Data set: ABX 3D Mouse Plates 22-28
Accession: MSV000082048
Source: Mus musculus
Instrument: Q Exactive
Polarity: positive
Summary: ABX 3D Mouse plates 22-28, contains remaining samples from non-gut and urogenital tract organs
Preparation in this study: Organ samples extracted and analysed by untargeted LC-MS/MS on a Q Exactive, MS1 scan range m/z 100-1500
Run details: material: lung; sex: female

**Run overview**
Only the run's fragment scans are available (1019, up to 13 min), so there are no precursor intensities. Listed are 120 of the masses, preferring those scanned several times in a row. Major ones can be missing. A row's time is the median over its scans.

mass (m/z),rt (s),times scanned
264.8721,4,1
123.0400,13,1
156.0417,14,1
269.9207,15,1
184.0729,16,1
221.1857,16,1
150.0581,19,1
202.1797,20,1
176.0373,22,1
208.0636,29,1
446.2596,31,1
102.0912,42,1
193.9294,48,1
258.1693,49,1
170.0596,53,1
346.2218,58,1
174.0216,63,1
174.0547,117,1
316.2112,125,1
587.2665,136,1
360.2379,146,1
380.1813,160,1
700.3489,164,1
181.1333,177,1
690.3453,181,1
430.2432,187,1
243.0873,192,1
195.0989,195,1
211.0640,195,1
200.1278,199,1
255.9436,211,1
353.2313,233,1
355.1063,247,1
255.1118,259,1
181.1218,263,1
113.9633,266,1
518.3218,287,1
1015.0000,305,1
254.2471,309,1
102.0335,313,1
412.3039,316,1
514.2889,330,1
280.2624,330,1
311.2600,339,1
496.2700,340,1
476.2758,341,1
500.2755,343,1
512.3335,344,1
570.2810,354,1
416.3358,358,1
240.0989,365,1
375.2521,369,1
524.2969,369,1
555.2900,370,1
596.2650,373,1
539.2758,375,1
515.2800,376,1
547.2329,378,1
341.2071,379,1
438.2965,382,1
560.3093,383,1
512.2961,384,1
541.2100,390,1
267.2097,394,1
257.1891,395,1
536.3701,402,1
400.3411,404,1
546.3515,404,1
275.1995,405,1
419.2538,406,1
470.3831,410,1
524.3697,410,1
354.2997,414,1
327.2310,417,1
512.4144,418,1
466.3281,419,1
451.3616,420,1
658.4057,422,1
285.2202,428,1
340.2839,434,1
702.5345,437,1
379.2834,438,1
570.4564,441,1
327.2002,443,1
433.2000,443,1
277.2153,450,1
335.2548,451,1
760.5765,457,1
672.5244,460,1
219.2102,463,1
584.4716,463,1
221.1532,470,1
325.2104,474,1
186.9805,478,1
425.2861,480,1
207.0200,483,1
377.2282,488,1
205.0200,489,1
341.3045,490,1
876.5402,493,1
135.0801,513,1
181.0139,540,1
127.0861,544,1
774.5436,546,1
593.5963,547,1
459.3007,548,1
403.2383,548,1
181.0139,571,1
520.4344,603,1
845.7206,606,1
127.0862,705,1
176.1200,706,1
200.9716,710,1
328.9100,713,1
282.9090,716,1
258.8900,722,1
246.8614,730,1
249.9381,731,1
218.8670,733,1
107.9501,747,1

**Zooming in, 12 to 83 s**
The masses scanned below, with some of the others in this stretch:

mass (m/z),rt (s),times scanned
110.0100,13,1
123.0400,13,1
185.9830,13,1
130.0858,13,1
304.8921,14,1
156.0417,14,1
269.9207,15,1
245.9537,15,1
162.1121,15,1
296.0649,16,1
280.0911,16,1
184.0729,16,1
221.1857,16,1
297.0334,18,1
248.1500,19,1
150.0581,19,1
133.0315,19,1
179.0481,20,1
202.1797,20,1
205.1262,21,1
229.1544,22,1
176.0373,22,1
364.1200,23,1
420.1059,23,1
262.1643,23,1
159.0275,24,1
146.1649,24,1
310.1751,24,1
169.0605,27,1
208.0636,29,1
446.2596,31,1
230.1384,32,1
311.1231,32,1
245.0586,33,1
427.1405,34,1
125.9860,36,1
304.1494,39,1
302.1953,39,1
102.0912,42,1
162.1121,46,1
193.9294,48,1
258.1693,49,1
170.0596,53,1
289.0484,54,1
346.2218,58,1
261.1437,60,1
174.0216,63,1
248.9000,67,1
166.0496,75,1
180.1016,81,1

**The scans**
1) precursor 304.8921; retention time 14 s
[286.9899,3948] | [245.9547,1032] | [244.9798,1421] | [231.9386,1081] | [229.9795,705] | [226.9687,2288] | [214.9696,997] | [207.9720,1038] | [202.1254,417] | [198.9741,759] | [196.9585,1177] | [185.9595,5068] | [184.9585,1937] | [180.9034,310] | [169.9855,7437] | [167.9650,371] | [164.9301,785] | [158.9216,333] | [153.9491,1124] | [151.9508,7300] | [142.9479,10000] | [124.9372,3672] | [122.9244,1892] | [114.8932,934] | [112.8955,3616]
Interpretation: Likely inorganic or metal-containing ion.

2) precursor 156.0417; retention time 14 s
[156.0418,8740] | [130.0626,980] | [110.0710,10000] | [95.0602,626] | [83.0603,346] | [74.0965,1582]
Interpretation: Likely inorganic or metal-containing ion. This scan alone may not settle the call.

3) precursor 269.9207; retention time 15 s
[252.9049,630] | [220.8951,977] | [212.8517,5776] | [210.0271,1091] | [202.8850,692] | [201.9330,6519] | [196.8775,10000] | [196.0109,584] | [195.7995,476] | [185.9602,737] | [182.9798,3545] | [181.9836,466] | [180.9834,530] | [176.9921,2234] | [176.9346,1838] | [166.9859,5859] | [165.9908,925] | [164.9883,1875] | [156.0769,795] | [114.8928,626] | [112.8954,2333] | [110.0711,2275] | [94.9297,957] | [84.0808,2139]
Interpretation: Likely inorganic or metal-containing ion. This scan alone may not settle the call.

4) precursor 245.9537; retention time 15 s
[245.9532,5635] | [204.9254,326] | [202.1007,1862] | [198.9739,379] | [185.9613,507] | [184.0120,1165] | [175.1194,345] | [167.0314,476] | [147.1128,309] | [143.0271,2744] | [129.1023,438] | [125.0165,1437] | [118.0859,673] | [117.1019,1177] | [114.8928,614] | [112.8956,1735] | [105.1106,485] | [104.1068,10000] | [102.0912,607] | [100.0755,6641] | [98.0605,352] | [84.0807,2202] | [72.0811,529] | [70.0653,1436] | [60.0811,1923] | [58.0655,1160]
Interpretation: No confident formula. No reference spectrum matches.

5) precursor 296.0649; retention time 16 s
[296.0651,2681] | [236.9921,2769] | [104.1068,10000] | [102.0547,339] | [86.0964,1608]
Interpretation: [M+K]+ of C8H20NO6P, probably Glycero-3-phosphocholine, C[N+](C)(C)CCOP(=O)([O-])OCC(O)CO.
Assigned peaks:
296.0651 C8H20KNO6P+ precursor
236.9921 C5H11KO6P+ loss of C3H9N
104.1068 C5H14NO+ choline
86.0964 C5H12N+
Candidates for C8H20NO6P [M+K]+, with the chance of each:
0.87 Glycero-3-phosphocholine, C[N+](C)(C)CCOP(=O)([O-])OCC(O)CO
0.13 none of these

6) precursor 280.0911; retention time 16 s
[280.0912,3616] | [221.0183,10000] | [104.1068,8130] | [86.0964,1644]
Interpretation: Comes out with scan 5, and together they fit one molecule, C8H20NO6P, as [M+K]+ there and [M+Na]+ here. Glycero-3-phosphocholine, C[N+](C)(C)CCOP(=O)([O-])OCC(O)CO; C8H20NO6P, [M+Na]+. No standard was run.
Assigned peaks:
280.0912 C8H20NNaO6P+ precursor
221.0183 C5H11NaO6P+ loss of C3H9N
104.1068 C5H14NO+ choline
86.0964 C5H12N+ loss of C3H8NaO6P
Candidates for C8H20NO6P [M+Na]+, with the chance of each:
0.98 Glycero-3-phosphocholine, C[N+](C)(C)CCOP(=O)([O-])OCC(O)CO
0.02 none of these

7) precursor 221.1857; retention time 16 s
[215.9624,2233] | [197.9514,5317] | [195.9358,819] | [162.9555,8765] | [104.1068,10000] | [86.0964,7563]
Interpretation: Fragments with one fitting formula: 104.1068 C5H14NO+, 86.0964 C5H12N+. No confident formula. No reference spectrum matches.

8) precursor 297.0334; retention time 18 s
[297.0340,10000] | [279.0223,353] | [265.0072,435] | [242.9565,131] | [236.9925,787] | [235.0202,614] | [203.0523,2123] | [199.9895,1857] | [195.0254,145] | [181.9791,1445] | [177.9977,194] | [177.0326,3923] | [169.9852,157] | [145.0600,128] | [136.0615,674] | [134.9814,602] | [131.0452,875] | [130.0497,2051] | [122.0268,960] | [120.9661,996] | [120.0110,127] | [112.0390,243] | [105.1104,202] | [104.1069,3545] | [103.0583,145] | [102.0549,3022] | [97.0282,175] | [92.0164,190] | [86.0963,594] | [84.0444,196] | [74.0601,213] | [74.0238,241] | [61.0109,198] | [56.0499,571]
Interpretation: Losses from the precursor: CH4O to 265.0072, C6H10O5 to 134.9814. Fragments with one fitting formula: 130.0497 C5H8NO3+, 112.0390 C5H6NO2+, 102.0549 C4H8NO2+, 86.0963 C5H12N+, 74.0601 C3H8NO+, 74.0238 C2H4NO2+, 56.0499 C3H6N+. No confident formula. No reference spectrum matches.

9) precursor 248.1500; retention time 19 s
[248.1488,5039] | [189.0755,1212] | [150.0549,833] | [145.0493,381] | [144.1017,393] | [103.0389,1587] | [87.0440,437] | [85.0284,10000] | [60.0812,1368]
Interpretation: Likely the lipid CAR 4:0;O (C11H21NO5, [M+H]+).
Assigned peaks:
248.1488 C11H22NO5+ precursor
189.0755 C8H13O5+ loss of C3H9N
150.0549 C8H8NO2+
103.0389 C4H7O3+ loss of C7H15NO2
87.0440 C4H7O2+ loss of C7H15NO3
85.0284 C4H5O2+ loss of C7H17NO3
60.0812 C3H10N+ loss of C8H12O5

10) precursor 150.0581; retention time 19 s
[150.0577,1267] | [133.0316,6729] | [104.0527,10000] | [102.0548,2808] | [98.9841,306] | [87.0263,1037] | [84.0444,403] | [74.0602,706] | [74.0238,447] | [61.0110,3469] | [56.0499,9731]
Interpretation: Putatively Methionine (C5H11NO2S, [M+H]+): C(CSC)C(N)C(=O)O.
Assigned peaks:
150.0577 C5H12NO2S+ precursor
133.0316 C5H9O2S+ loss of NH3
104.0527 C4H10NS+ loss of CH2O2
102.0548 C4H8NO2+ loss of CH4S
87.0263 C4H7S+ loss of CH5NO2
84.0444 C4H6NO+
74.0602 C3H8NO+ loss of C2H4OS
74.0238 C2H4NO2+ loss of C3H8S
61.0110 C2H5S+ loss of C3H7NO2
56.0499 C3H6N+ loss of C2H6O2S

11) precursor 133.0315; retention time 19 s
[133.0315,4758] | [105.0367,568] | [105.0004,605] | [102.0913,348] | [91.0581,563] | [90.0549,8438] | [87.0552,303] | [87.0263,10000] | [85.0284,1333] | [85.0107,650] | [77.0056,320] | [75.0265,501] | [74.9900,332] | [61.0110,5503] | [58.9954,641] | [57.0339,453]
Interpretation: Appears at about the same time as scan 10, and the two masses fit one molecule, C5H11NO2S, as [M+H]+ there and [M+H-NH3]+ here. Without that clue: [M+H]+ of C5H8O2S; best candidate, uncertain: 3-methylsulfanyloxolan-2-one, CSC1CCOC1=O.
Assigned peaks:
133.0315 C5H9O2S+ precursor
105.0367 C4H9OS+ loss of CO
105.0004 C3H5O2S+ loss of C2H4
87.0263 C4H7S+ loss of CH2O2
85.0284 C4H5O2+ loss of CH4S
85.0107 C4H5S+ loss of CH4O2
75.0265 C3H7S+ loss of C2H2O2
61.0110 C2H5S+ loss of C3H4O2
58.9954 C2H3S+ loss of C3H6O2
57.0339 C3H5O+ loss of C2H4OS
Candidates for C5H8O2S [M+H]+, with the chance of each:
0.57 3-methylsulfanyloxolan-2-one, CSC1CCOC1=O
0.43 none of these

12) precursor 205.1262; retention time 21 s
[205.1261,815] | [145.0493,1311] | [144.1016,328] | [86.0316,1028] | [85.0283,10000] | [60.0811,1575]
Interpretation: Composition C9H18NO4+; not identified further. The selected precursor is its M+1 isotope peak.

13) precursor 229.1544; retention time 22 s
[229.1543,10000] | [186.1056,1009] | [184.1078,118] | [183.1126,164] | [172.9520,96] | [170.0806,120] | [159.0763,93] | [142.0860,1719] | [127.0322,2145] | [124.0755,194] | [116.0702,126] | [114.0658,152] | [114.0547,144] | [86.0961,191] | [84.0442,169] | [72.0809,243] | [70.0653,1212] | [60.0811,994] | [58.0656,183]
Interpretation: Composition C11H21N2O3+; not identified further. This scan alone may not settle the call.
Assigned peaks:
229.1543 C11H21N2O3+ precursor
183.1126 C9H15N2O2+ loss of C2H6O
170.0806 C8H12NO3+ loss of C3H9N
159.0763 C6H11N2O3+ loss of C5H10
142.0860 C7H12NO2+ loss of C4H9NO
124.0755 C7H10NO+ loss of C4H11NO2
116.0702 C5H10NO2+ loss of C6H11NO
114.0547 C5H8NO2+ loss of C6H13NO
86.0961 C5H12N+ loss of C6H9NO3
84.0442 C4H6NO+ loss of C7H15NO2
72.0809 C4H10N+ loss of C7H11NO3
70.0653 C4H8N+ loss of C7H13NO3
60.0811 C3H10N+ loss of C8H11NO3
58.0656 C3H8N+ loss of C8H13NO3
Candidates for C11H20N2O3 [M]+, with the chance of each:
0.25 Tmap, CC(C(=O)N1CCCC1C(=O)[O-])[N+](C)(C)C
0.75 none of these

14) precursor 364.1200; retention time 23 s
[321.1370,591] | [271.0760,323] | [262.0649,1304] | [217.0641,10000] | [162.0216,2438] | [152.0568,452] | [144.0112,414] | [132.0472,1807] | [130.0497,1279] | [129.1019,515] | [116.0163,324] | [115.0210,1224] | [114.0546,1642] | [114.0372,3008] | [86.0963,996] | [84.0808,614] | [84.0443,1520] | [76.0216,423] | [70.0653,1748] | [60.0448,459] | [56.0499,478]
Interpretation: Ranked ion formulas (unconfirmed): C18H22NO5S+, score 0.85. The first would be C18H21NO5S as [M+H]+. Under C18H22NO5S+: fragment formulas: 217.0641 C16H9O+, 162.0216 C5H8NO3S+, 144.0112 C5H6NO2S+, 132.0472 C5H10NOS+, 130.0497 C5H8NO3+, 115.0210 C5H7OS+, 114.0546 C5H8NO2+, 114.0372 C5H8NS+, 86.0963 C5H12N+, 84.0808 C5H10N+, 84.0443 C4H6NO+, 76.0216 C2H6NS+, 70.0653 C4H8N+, 60.0448 C2H6NO+, 56.0499 C3H6N+. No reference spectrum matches.

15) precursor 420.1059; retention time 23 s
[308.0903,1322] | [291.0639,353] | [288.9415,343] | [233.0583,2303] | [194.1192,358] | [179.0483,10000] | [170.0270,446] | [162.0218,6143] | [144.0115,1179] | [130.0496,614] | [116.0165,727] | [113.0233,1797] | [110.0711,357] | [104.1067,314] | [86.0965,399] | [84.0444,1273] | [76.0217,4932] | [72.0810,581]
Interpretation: C15H22N3O9S+; most likely C15H21N3O9S as [M+H]+. No structure assigned. Likely class: Carboxylic acids and derivatives.
Assigned peaks:
308.0903 C10H18N3O6S+ loss of C5H4O3
233.0583 C8H13N2O4S+ loss of C7H9NO5
170.0270 C7H8NO2S+
162.0218 C5H8NO3S+
144.0115 C5H6NO2S+
130.0496 C5H8NO3+
116.0165 C4H6NOS+
113.0233 C5H5O3+
84.0444 C4H6NO+
76.0217 C2H6NS+
72.0810 C4H10N+

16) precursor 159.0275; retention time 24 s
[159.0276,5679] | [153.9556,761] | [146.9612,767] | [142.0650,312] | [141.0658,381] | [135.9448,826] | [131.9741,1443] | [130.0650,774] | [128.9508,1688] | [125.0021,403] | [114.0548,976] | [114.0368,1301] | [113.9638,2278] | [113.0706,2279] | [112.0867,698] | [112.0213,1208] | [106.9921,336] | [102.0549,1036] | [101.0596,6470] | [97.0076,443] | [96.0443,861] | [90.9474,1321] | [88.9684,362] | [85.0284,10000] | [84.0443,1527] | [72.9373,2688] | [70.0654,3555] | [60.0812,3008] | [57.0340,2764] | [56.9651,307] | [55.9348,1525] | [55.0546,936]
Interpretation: Likely inorganic or metal-containing ion. This scan alone may not settle the call.

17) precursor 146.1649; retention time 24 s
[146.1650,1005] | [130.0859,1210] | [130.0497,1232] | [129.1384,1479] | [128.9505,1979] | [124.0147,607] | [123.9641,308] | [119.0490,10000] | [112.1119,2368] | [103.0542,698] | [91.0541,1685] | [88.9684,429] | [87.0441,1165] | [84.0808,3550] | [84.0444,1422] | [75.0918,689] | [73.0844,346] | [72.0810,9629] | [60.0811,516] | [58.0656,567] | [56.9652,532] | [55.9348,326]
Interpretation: [M+H]+ of C7H19N3, probably spermidine, NCCCCNCCCN. Some main peaks are unassigned, so the spectrum may be mixed.

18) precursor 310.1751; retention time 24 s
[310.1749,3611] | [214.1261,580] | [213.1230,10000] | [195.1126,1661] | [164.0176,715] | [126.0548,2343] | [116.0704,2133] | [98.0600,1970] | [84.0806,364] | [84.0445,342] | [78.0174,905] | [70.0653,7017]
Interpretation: [M+H]+ of C15H23N3O4; probably Pro-Pro-Pro, O=C(O)C1CCCN1C(=O)C1CCCN1C(=O)C1CCCN1 or a near isomer.
Assigned peaks:
310.1749 C15H24N3O4+ precursor
213.1230 C10H17N2O3+ loss of C5H7NO
195.1126 C10H15N2O2+ loss of C5H9NO2
126.0548 C6H8NO2+ loss of C9H16N2O2
116.0704 C5H10NO2+ loss of C10H14N2O2
98.0600 C5H8NO+
70.0653 C4H8N+

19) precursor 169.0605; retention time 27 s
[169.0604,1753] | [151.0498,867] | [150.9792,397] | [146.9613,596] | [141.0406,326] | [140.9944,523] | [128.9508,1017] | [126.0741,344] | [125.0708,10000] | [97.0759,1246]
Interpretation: Ion formula probably C7H9N2O3+. May be an in-source fragment.
Assigned peaks:
169.0604 C7H9N2O3+ precursor
151.0498 C7H7N2O2+ loss of H2O
125.0708 C6H9N2O+ loss of CO2
97.0759 C5H9N2+ loss of C2O3

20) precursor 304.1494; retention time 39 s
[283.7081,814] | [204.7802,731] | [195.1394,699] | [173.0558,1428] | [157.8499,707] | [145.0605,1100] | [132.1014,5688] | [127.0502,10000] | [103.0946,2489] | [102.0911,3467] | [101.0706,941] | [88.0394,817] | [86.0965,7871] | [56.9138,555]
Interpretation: C12H22N3O6+; most likely C12H21N3O6 as [M+H]+. No structure assigned.
Assigned peaks:
173.0558 C6H9N2O4+ loss of C6H13NO2
145.0605 C5H9N2O3+ loss of C7H13NO3
132.1014 C6H14NO2+ loss of C6H8N2O4
127.0502 C5H7N2O2+ loss of C7H15NO4
102.0911 C5H12NO+
101.0706 C4H9N2O+
88.0394 C3H6NO2+
86.0965 C5H12N+
Candidates for C12H21N3O6 [M+H]+, with the chance of each:
0.11 Gly-Asp-Leu, CC(C)CC(NC(=O)C(CC(=O)O)NC(=O)CN)C(=O)O
0.11 Gly-Asp-Ile, CCC(C)C(NC(=O)C(CC(=O)O)NC(=O)CN)C(=O)O
0.78 none of these

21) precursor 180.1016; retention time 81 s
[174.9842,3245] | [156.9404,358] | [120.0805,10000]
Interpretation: C10H14NO2+; most likely C10H13NO2 as [M+H]+. No structure assigned.
Assigned peaks:
120.0805 C8H10N+ loss of C2H4O2
Candidates for C10H13NO2 [M+H]+, with the chance of each:
0.16 Methyl l-phenylalaninate, COC(=O)C(N)Cc1ccccc1
0.84 none of these

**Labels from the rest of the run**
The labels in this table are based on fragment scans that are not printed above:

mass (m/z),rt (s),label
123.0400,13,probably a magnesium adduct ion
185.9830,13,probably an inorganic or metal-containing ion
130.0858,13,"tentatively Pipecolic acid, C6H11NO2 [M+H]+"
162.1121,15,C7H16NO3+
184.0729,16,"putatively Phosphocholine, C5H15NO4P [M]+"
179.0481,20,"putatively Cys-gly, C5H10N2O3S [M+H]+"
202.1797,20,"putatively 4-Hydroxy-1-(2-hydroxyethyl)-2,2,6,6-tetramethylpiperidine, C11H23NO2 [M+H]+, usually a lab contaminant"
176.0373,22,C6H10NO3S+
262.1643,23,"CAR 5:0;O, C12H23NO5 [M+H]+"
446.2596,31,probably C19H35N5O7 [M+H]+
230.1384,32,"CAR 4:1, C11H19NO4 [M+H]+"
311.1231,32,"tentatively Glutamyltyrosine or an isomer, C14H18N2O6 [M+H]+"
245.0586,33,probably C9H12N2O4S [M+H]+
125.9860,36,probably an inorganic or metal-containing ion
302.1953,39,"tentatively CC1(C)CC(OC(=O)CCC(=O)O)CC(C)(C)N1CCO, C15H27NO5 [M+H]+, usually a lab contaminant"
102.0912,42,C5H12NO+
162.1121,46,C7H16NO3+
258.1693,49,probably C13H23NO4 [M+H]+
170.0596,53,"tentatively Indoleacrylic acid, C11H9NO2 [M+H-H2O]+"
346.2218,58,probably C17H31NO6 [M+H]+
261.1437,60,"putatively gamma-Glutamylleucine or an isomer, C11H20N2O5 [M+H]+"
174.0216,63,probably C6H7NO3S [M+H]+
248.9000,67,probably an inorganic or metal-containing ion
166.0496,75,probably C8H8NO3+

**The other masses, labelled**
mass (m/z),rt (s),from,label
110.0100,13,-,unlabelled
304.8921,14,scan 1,probably an inorganic or metal-containing ion
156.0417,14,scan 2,probably an inorganic or metal-containing ion
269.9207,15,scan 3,probably an inorganic or metal-containing ion
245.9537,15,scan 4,unlabelled
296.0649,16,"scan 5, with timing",probably [M+K]+ of the molecule that gives 280.0911 (Glycero-3-phosphocholine)
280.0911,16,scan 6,"Glycero-3-phosphocholine, C8H20NO6P [M+Na]+"
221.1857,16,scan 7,unlabelled
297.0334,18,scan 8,unlabelled
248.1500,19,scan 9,"likely CAR 4:0;O, C11H21NO5 [M+H]+"
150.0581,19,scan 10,"putatively Methionine, C5H11NO2S [M+H]+"
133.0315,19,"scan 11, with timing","tentatively 3-methylsulfanyloxolan-2-one, C5H8O2S [M+H]+, though it may just be [M+H-NH3]+ of the molecule that gives 150.0581 (putatively Methionine)"
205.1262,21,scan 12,perhaps an isotope peak of C9H18NO4+
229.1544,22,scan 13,probably C11H21N2O3+
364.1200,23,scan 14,unlabelled
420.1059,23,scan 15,probably C15H21N3O9S [M+H]+
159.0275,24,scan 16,probably an inorganic or metal-containing ion
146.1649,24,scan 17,"likely spermidine, C7H19N3 [M+H]+ (the spectrum may be mixed)"
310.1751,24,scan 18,"likely Pro-Pro-Pro or an isomer, C15H23N3O4 [M+H]+"
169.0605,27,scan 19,tentatively C7H9N2O3+
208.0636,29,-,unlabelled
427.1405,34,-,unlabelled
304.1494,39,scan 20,probably C12H21N3O6 [M+H]+
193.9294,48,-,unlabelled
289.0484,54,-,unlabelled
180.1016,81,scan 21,probably C10H13NO2 [M+H]+

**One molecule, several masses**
- At 16 s, 2 masses probably come from one molecule, Glycero-3-phosphocholine (C8H20NO6P): 280.0911 [M+Na]+ and 296.0649 [M+K]+.